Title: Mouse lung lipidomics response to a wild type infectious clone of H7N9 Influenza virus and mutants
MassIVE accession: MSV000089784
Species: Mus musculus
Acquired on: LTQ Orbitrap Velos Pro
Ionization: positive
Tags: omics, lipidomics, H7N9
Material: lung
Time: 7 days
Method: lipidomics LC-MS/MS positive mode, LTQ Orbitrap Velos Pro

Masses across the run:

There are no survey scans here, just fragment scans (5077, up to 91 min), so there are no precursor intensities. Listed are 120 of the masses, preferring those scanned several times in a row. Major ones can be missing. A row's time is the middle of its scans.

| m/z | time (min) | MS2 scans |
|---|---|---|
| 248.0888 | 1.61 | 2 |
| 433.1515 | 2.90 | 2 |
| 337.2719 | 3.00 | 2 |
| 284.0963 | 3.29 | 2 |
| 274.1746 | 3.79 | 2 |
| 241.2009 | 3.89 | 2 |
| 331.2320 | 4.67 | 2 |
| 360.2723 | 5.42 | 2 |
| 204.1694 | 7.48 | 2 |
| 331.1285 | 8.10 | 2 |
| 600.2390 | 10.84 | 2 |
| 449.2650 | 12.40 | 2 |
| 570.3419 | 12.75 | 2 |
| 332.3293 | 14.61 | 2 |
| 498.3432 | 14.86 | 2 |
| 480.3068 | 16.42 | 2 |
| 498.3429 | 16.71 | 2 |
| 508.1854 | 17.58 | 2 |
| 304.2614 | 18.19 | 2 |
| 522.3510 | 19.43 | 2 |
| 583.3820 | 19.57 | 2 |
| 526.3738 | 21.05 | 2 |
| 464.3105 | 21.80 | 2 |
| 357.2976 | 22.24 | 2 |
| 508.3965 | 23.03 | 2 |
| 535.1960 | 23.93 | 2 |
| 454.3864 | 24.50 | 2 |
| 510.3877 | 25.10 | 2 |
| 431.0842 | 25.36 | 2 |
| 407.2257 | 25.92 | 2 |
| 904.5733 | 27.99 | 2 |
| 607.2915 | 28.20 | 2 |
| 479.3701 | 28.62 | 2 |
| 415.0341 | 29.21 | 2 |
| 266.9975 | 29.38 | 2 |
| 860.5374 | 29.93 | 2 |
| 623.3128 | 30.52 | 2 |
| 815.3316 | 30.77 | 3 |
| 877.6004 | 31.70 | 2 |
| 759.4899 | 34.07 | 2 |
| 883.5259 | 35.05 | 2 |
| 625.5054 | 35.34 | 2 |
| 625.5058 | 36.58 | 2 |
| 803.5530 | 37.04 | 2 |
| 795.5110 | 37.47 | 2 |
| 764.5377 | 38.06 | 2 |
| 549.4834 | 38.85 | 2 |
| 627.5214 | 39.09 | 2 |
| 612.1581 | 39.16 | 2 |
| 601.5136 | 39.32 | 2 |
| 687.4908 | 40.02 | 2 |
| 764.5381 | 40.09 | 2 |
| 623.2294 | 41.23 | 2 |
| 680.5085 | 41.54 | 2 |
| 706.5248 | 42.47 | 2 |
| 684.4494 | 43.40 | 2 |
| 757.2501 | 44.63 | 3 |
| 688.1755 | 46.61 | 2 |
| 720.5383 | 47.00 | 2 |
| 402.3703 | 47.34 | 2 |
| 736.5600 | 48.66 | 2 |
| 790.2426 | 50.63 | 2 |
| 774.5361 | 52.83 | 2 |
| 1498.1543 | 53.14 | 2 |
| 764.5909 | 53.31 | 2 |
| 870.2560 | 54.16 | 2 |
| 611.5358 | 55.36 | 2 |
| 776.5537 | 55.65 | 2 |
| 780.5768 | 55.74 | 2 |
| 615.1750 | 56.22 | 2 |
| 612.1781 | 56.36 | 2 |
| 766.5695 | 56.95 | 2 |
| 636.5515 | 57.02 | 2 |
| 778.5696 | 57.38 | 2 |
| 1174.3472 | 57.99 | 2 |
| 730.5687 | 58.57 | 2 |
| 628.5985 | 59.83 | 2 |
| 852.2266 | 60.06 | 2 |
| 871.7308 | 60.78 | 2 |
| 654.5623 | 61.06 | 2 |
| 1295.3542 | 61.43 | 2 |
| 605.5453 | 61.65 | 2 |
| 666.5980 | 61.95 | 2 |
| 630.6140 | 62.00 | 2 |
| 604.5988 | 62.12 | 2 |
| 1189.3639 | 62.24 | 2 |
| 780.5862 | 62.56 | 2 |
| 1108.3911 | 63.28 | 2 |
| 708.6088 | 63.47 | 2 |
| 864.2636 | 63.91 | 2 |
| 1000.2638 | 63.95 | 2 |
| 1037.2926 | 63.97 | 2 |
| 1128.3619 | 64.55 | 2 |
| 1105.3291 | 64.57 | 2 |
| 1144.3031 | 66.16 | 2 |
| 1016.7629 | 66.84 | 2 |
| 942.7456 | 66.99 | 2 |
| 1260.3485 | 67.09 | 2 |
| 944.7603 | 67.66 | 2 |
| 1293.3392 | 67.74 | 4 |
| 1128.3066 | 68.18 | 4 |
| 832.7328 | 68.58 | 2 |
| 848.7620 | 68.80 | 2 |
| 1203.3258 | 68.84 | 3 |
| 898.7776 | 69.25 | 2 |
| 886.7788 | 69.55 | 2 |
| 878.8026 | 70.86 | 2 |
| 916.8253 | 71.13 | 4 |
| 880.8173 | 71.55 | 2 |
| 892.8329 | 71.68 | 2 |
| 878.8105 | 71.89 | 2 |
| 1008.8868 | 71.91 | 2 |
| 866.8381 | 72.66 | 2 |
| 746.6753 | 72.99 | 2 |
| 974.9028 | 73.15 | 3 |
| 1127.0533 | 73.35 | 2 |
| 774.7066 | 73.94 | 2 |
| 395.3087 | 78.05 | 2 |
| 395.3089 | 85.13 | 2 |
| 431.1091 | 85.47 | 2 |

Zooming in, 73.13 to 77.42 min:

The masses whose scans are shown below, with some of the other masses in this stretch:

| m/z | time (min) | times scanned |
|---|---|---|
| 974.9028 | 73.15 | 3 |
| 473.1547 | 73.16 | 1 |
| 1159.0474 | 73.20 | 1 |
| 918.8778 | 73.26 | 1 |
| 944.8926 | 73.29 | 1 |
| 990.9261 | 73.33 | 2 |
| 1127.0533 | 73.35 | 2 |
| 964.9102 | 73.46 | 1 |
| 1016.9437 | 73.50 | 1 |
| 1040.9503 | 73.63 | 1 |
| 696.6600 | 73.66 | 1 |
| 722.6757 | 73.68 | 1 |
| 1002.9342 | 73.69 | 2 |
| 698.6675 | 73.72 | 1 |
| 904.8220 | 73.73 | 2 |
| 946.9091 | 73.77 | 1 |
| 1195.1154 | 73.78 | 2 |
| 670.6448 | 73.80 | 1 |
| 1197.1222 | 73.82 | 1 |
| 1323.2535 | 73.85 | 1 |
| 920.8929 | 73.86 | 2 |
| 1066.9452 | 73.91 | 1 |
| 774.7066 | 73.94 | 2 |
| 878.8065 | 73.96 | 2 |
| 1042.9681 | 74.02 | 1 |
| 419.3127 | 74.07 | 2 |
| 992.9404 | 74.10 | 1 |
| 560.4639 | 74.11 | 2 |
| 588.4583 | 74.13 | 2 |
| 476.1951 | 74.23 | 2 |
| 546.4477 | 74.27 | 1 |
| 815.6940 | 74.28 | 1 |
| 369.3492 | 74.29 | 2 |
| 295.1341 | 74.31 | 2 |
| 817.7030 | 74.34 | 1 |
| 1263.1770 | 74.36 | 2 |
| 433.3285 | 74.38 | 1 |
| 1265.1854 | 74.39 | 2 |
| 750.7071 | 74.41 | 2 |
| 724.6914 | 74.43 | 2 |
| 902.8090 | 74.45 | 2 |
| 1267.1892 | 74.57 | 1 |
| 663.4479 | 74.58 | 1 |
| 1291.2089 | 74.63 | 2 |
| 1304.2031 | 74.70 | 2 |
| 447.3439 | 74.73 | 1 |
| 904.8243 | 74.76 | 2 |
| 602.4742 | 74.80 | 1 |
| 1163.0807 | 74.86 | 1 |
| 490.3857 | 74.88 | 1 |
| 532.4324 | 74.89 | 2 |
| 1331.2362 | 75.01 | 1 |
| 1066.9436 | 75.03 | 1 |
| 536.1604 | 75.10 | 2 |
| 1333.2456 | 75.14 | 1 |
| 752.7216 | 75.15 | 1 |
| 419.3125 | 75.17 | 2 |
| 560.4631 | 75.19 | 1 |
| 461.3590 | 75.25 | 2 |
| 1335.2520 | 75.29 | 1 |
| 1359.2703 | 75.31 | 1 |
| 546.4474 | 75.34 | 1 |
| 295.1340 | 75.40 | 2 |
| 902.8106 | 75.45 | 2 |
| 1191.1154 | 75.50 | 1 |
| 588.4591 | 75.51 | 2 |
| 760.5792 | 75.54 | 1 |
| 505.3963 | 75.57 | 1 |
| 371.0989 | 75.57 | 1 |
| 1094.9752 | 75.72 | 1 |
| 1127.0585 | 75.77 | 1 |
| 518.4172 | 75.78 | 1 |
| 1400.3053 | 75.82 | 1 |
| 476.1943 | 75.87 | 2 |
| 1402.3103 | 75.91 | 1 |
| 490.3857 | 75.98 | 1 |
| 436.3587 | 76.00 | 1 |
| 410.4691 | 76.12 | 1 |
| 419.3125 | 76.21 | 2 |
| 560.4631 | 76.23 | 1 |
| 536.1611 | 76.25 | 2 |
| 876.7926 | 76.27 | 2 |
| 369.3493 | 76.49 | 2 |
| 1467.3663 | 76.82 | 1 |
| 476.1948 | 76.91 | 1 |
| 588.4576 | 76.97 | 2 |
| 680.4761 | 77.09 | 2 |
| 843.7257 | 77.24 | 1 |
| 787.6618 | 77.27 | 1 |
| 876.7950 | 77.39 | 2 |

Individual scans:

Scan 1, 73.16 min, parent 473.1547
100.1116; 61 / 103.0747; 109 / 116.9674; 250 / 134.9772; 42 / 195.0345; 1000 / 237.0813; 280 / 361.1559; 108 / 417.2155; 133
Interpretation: By mass alone: 103.0747 C5H11O2+, 100.1116 C6H14N+. Formula: undetermined. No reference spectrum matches.

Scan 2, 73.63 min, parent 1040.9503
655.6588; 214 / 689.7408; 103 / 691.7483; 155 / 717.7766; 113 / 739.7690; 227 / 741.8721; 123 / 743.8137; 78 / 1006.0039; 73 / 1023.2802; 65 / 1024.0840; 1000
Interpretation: Tentative composition C67H126NO6+. Much of the strong signal is not assigned to this ion.

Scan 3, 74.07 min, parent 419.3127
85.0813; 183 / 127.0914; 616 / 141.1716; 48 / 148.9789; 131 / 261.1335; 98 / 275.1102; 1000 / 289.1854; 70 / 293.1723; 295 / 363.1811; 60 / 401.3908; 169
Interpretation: The ion is C26H43O4+. A better scan would help confirm this. Much of the strong signal is not assigned to this ion.

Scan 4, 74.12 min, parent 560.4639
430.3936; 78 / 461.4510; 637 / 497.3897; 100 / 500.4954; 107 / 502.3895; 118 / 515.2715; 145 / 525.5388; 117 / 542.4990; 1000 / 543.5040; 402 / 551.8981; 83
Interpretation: The ion is C35H62NO4+. A better scan would help confirm this. Much of the strong signal is not assigned to this ion.

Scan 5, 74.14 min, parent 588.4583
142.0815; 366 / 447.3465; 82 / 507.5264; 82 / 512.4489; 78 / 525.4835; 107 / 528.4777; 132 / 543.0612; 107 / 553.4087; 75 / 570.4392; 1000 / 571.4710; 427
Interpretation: Tentative composition C36H62NO5+.

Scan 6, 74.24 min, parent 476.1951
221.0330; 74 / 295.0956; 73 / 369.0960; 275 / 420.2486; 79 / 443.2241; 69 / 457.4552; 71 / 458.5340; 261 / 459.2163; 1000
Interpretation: Likely siloxane background ion. A better scan would help confirm this. Confidence 0.93.

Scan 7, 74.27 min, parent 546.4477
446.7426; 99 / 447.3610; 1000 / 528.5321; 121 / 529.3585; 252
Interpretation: Tentative composition C34H60NO4+. Confidence 0.76.
Peaks: 447.3610 C32H47O+

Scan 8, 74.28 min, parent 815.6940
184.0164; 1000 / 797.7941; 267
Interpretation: Tentative composition C47H96N2O6P+.

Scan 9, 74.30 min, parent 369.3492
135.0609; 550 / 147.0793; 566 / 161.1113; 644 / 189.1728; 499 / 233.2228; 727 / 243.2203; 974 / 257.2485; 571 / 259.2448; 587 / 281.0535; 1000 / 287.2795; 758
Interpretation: The ion is C27H45+. A better scan would help confirm this. Much of the strong signal is not assigned to this ion.

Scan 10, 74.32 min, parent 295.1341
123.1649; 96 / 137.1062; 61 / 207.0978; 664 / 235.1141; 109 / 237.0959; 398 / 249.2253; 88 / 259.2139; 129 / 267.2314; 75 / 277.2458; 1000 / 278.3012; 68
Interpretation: Precursor loses C2H4O2 to 235.1141. Formula: undetermined. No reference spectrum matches.

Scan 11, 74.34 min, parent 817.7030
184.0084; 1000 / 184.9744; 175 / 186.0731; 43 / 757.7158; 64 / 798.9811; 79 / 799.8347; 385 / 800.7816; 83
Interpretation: Tentative composition C47H96N2O6P+. What was isolated is the M+2 isotope of that ion.

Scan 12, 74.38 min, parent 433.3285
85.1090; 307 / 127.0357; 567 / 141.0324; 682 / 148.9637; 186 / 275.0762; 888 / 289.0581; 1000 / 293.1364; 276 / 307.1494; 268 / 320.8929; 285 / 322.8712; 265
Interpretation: Tentative composition C27H45O4+. Much of the strong signal is not assigned to this ion.

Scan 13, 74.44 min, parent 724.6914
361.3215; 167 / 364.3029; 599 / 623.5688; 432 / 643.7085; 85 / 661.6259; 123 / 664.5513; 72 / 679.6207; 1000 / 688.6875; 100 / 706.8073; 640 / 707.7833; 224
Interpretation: Tentative composition C49H90NO2+. A better scan would help confirm this.

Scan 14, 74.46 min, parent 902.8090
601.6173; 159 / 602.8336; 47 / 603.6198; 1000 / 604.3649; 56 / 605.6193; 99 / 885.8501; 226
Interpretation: Tentative composition C57H108NO6+.

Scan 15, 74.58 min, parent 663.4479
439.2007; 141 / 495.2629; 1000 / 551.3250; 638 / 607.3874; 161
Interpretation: Likely Tris(2,4-di-tert-butylphenyl)phosphate, CC(C)(C)c1ccc(OP(=O)(Oc2ccc(C(C)(C)C)cc2C(C)(C)C)Oc2ccc(C(C)(C)C)cc2C(C)(C)C)c(C(C)(C)C)c1 (C42H63O4P, [M+H]+). Confidence 0.80. Likely class: Organic phosphoric acids and derivatives.
Candidates for C42H63O4P [M+H]+, with the chance of each: Tris(2,4-di-tert-butylphenyl)phosphate, CC(C)(C)c1ccc(OP(=O)(Oc2ccc(C(C)(C)C)cc2C(C)(C)C)Oc2ccc(C(C)(C)C)cc2C(C)(C)C)c(C(C)(C)C)c1: 0.80; tris(3,5-ditert-butylphenyl) phosphate, CC(C)(C)c1cc(OP(=O)(Oc2cc(C(C)(C)C)cc(C(C)(C)C)c2)Oc2cc(C(C)(C)C)cc(C(C)(C)C)c2)cc(C(C)(C)C)c1: 0.04; something else: 0.16
Peaks: 439.2007 C26H32O4P+; 495.2629 C30H40O4P+; 551.3250 C34H48O4P+; 607.3874 C38H56O4P+ loss of C4H8

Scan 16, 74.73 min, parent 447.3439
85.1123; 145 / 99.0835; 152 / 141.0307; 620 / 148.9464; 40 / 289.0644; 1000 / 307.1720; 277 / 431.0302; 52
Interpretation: Tentative composition C28H47O4+. Much of the strong signal is not assigned to this ion.

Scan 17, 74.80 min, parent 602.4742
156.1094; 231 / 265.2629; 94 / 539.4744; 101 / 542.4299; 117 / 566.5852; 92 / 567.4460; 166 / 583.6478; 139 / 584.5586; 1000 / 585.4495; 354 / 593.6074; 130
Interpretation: Tentative composition C37H64NO5+.

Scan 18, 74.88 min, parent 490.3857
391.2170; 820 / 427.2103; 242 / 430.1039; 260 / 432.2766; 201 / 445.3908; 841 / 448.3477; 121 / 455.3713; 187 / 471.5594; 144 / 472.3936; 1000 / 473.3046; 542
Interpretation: Tentative composition C30H52NO4+. Much of the strong signal is not assigned to this ion.

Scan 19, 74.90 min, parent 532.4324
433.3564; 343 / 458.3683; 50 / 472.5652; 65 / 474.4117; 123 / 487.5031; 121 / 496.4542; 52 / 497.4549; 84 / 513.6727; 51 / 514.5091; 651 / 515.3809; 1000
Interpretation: Tentative composition C33H58NO4+. A better scan would help confirm this. Much of the strong signal is not assigned to this ion.

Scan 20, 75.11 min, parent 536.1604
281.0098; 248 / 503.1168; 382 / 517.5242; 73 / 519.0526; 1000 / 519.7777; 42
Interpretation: Likely siloxane background ion. A better scan would help confirm this. Confidence 0.93.

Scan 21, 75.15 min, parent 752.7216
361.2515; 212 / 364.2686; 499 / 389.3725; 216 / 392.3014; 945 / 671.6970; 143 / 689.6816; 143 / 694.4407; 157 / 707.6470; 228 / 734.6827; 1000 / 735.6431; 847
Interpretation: Tentative composition C51H94NO2+. A better scan would help confirm this. Much of the strong signal is not assigned to this ion.

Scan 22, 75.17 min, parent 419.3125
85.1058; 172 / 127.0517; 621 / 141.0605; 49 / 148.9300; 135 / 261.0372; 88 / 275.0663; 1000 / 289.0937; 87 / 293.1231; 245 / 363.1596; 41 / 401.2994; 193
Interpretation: Tentative composition C26H43O4+. Much of the strong signal is not assigned to this ion.

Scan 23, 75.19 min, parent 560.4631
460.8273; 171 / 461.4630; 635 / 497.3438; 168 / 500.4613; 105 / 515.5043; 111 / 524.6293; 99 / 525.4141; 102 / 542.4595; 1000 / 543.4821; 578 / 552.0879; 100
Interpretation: Tentative composition C35H62NO4+.

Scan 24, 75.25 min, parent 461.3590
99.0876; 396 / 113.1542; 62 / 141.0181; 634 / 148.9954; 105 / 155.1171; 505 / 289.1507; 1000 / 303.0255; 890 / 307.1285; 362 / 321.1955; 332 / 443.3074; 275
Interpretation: The ion is C29H49O4+. A better scan would help confirm this. Much of the strong signal is not assigned to this ion.

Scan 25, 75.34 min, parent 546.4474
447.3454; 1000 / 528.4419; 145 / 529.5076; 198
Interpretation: Formula candidates: C34H60NO4+ 0.21. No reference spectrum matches.

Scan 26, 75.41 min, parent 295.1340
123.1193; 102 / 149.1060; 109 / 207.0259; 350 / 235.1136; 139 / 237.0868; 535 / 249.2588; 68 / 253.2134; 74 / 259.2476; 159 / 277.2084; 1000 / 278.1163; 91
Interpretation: Likely siloxane background ion. A better scan would help confirm this. Confidence 0.93.

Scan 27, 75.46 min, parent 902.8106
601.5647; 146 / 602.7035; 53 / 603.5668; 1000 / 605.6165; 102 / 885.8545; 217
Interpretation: Tentative composition C57H108NO6+.
Peaks: 603.5668 C40H75O3+

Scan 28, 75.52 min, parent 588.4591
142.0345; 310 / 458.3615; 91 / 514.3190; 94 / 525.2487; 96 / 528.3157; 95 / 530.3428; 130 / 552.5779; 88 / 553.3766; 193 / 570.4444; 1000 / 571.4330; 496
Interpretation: Tentative composition C36H62NO5+.

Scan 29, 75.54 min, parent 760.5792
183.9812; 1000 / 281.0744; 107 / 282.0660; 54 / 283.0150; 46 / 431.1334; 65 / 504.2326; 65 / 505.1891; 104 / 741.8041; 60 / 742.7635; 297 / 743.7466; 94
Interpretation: The ion is C42H83NO8P+. A better scan would help confirm this.

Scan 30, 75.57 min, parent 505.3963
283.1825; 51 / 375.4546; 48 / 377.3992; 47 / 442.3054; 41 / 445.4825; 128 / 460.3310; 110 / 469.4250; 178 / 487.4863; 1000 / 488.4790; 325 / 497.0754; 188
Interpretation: The ion is C30H53N2O4+. A better scan would help confirm this. Much of the strong signal is not assigned to this ion.

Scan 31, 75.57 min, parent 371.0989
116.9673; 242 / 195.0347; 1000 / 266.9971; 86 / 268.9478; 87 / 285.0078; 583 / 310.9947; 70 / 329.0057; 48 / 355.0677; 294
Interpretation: Likely siloxane background ion. Confidence 0.95.

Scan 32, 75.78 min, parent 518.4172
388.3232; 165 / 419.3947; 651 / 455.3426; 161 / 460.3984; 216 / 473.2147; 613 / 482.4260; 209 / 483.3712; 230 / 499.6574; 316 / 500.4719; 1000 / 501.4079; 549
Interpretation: Tentative composition C32H56NO4+.

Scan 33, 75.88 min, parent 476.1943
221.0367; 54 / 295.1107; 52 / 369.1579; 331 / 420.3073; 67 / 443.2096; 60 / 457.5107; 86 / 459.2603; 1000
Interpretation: Likely siloxane background ion. A better scan would help confirm this. Confidence 0.93.

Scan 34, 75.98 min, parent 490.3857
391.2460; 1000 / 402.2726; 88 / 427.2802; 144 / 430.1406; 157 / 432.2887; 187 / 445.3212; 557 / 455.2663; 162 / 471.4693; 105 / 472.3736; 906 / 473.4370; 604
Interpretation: Tentative composition C30H52NO4+.

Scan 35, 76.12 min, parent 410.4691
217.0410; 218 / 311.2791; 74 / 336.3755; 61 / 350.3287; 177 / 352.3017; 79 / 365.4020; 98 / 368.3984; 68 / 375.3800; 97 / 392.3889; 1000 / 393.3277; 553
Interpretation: Tentative composition C28H60N+. Much of the strong signal is not assigned to this ion.

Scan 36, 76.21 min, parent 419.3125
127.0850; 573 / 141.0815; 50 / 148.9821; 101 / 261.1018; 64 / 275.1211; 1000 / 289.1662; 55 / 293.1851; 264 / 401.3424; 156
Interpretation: The ion is C26H43O4+. A better scan would help confirm this. Much of the strong signal is not assigned to this ion.

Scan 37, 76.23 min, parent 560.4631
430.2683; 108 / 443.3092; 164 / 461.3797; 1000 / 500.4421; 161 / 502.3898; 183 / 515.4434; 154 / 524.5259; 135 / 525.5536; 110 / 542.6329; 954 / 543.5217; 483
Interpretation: Precursor loses CH3NO to 515.4434, C2H4O2 to 500.4421. Formula: undetermined. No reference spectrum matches.

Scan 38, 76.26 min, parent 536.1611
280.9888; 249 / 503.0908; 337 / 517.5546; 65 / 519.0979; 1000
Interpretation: Likely siloxane background ion. A better scan would help confirm this. Confidence 0.93.

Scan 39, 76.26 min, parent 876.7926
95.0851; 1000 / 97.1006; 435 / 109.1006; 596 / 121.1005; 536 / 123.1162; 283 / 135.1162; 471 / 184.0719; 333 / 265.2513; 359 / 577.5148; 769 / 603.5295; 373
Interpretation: [M+NH4]+ of TG 52:2, C55H102O6 (rule-based lipid annotation). Sum composition; the individual chains are not resolved.
Peaks: 95.0851 C7H11+; 97.1006 C7H13+; 109.1006 C8H13+; 121.1005 C9H13+; 123.1162 C9H15+; 135.1162 C10H15+; 265.2513 C18H33O+; 577.5148 C37H69O4+; 603.5295 C39H71O4+

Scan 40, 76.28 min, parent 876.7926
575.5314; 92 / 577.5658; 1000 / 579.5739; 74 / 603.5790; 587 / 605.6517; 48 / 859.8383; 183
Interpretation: Tentative composition C55H106NO6+. A better scan would help confirm this.

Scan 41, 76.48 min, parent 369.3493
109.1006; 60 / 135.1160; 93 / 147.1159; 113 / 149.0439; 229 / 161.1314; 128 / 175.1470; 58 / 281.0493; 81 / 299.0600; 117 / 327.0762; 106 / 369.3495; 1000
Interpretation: By mass alone: 161.1314 C12H17+, 147.1159 C11H15+, 135.1160 C10H15+, 109.1006 C8H13+. Formula: undetermined. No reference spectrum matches.

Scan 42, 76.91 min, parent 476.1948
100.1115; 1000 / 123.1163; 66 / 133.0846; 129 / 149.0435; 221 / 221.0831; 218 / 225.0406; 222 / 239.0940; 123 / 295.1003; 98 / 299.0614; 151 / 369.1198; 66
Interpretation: Likely siloxane background ion. Confidence 0.95.

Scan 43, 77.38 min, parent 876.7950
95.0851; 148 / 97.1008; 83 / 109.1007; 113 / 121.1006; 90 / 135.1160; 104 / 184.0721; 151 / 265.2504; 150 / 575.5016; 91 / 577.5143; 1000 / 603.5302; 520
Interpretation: Level 3: TG 52:2 | C55H102O6 | [M+NH4]+.
Peaks: 95.0851 C7H11+; 97.1008 C7H13+; 109.1007 C8H13+; 121.1006 C9H13+; 135.1160 C10H15+; 265.2504 C18H33O+; 575.5016 C37H67O4+; 577.5143 C37H69O4+; 603.5302 C39H71O4+

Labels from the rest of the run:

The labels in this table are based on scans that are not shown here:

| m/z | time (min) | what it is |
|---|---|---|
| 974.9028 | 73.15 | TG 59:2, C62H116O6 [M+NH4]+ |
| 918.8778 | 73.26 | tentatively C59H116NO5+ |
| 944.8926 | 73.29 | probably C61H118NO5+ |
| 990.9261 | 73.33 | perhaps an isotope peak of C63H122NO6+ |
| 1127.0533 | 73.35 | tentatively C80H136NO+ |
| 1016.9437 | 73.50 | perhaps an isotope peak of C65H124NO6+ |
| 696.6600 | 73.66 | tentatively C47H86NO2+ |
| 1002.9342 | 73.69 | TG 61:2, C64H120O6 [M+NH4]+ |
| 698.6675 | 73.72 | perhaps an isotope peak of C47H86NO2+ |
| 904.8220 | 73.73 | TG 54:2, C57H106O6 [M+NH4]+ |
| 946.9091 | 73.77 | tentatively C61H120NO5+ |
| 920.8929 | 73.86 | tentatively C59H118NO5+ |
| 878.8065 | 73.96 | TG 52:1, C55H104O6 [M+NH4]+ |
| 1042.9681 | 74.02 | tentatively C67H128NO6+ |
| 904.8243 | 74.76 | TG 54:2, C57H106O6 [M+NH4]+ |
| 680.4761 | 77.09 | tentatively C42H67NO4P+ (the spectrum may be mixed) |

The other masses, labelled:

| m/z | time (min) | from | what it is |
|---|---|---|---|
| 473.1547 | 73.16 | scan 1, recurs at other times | unlabelled (perhaps background, or a peak's tail) |
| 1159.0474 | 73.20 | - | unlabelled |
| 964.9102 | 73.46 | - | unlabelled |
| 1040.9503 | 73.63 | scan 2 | tentatively C67H126NO6+ (the spectrum may be mixed) |
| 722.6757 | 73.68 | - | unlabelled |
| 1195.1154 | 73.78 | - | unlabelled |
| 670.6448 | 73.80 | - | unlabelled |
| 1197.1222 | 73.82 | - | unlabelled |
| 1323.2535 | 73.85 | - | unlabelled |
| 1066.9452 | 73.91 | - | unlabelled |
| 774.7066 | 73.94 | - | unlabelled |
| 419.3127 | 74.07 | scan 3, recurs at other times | probably C26H43O4+ (the spectrum may be mixed) (perhaps background, or a peak's tail) |
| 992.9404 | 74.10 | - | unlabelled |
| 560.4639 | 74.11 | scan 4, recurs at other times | probably C35H62NO4+ (the spectrum may be mixed) (perhaps background, or a peak's tail) |
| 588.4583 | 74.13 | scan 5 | tentatively C36H62NO5+ |
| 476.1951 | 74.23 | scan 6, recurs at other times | probably a siloxane background ion (perhaps background, or a peak's tail) |
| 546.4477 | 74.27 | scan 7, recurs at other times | tentatively C34H60NO4+ (perhaps background, or a peak's tail) |
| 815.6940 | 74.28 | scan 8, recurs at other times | tentatively C47H96N2O6P+ (perhaps background, or a peak's tail) |
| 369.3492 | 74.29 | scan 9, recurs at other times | probably C27H45+ (the spectrum may be mixed) (perhaps background, or a peak's tail) |
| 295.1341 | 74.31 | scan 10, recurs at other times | unlabelled (perhaps background, or a peak's tail) |
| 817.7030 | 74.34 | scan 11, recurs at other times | perhaps an isotope peak of C47H96N2O6P+ (perhaps background, or a peak's tail) |
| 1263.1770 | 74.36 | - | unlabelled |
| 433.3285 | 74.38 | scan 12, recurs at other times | tentatively C27H45O4+ (the spectrum may be mixed) (perhaps background, or a peak's tail) |
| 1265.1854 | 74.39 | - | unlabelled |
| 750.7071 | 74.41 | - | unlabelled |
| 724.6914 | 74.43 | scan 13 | tentatively C49H90NO2+ |
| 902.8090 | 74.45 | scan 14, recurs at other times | tentatively C57H108NO6+ (perhaps background, or a peak's tail) |
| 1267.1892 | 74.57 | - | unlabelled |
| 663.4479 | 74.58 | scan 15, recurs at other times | likely Tris(2,4-di-tert-butylphenyl)phosphate, C42H63O4P [M+H]+, usually a lab contaminant (perhaps background, or a peak's tail) |
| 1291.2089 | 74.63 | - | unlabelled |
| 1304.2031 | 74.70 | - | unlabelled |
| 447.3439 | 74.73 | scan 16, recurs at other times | tentatively C28H47O4+ (the spectrum may be mixed) (perhaps background, or a peak's tail) |
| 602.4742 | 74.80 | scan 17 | tentatively C37H64NO5+ |
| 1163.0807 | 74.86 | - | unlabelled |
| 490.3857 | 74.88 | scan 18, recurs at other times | tentatively C30H52NO4+ (the spectrum may be mixed) (perhaps background, or a peak's tail) |
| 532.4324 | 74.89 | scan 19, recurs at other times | tentatively C33H58NO4+ (the spectrum may be mixed) (perhaps background, or a peak's tail) |
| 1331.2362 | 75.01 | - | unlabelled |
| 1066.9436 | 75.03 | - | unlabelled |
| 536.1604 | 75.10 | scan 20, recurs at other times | probably a siloxane background ion (perhaps background, or a peak's tail) |
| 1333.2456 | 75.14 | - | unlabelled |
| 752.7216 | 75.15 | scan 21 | tentatively C51H94NO2+ (the spectrum may be mixed) |
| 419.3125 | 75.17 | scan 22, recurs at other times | tentatively C26H43O4+ (the spectrum may be mixed) (perhaps background, or a peak's tail) |
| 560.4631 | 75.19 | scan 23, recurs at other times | tentatively C35H62NO4+ (perhaps background, or a peak's tail) |
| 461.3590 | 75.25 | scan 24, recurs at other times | probably C29H49O4+ (the spectrum may be mixed) (perhaps background, or a peak's tail) |
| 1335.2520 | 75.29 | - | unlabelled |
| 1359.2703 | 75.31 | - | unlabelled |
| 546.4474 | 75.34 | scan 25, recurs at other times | unlabelled (perhaps background, or a peak's tail) |
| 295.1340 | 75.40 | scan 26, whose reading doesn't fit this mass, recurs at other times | unlabelled (perhaps background, or a peak's tail) |
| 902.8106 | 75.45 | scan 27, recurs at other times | tentatively C57H108NO6+ (perhaps background, or a peak's tail) |
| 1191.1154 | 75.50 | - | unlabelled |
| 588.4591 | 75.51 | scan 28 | tentatively C36H62NO5+ |
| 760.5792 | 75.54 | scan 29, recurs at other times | probably C42H83NO8P+ (perhaps background, or a peak's tail) |
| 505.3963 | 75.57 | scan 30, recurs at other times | probably C30H53N2O4+ (the spectrum may be mixed) (perhaps background, or a peak's tail) |
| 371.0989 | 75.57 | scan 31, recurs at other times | probably a siloxane background ion (perhaps background, or a peak's tail) |
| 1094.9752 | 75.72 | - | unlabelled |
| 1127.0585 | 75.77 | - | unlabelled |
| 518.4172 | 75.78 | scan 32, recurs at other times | tentatively C32H56NO4+ (perhaps background, or a peak's tail) |
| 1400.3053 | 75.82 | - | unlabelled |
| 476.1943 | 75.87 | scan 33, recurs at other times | probably a siloxane background ion (perhaps background, or a peak's tail) |
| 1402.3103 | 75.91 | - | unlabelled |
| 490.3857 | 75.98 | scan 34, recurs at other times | tentatively C30H52NO4+ (perhaps background, or a peak's tail) |
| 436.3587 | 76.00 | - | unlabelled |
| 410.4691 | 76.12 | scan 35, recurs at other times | tentatively C28H60N+ (the spectrum may be mixed) (perhaps background, or a peak's tail) |
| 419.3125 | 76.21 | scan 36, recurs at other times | probably C26H43O4+ (the spectrum may be mixed) (perhaps background, or a peak's tail) |
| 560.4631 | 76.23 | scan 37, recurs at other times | unlabelled (perhaps background, or a peak's tail) |
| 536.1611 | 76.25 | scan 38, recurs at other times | probably a siloxane background ion (perhaps background, or a peak's tail) |
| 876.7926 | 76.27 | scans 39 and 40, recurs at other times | TG 52:2, C55H102O6 [M+NH4]+ (perhaps background, or a peak's tail) |
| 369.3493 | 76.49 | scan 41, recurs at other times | unlabelled (perhaps background, or a peak's tail) |
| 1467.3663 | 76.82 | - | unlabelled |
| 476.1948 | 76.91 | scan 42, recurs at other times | probably a siloxane background ion (perhaps background, or a peak's tail) |
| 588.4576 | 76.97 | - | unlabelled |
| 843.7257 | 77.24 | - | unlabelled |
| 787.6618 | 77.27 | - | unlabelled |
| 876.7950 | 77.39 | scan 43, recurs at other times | TG 52:2, C55H102O6 [M+NH4]+ (perhaps background, or a peak's tail) |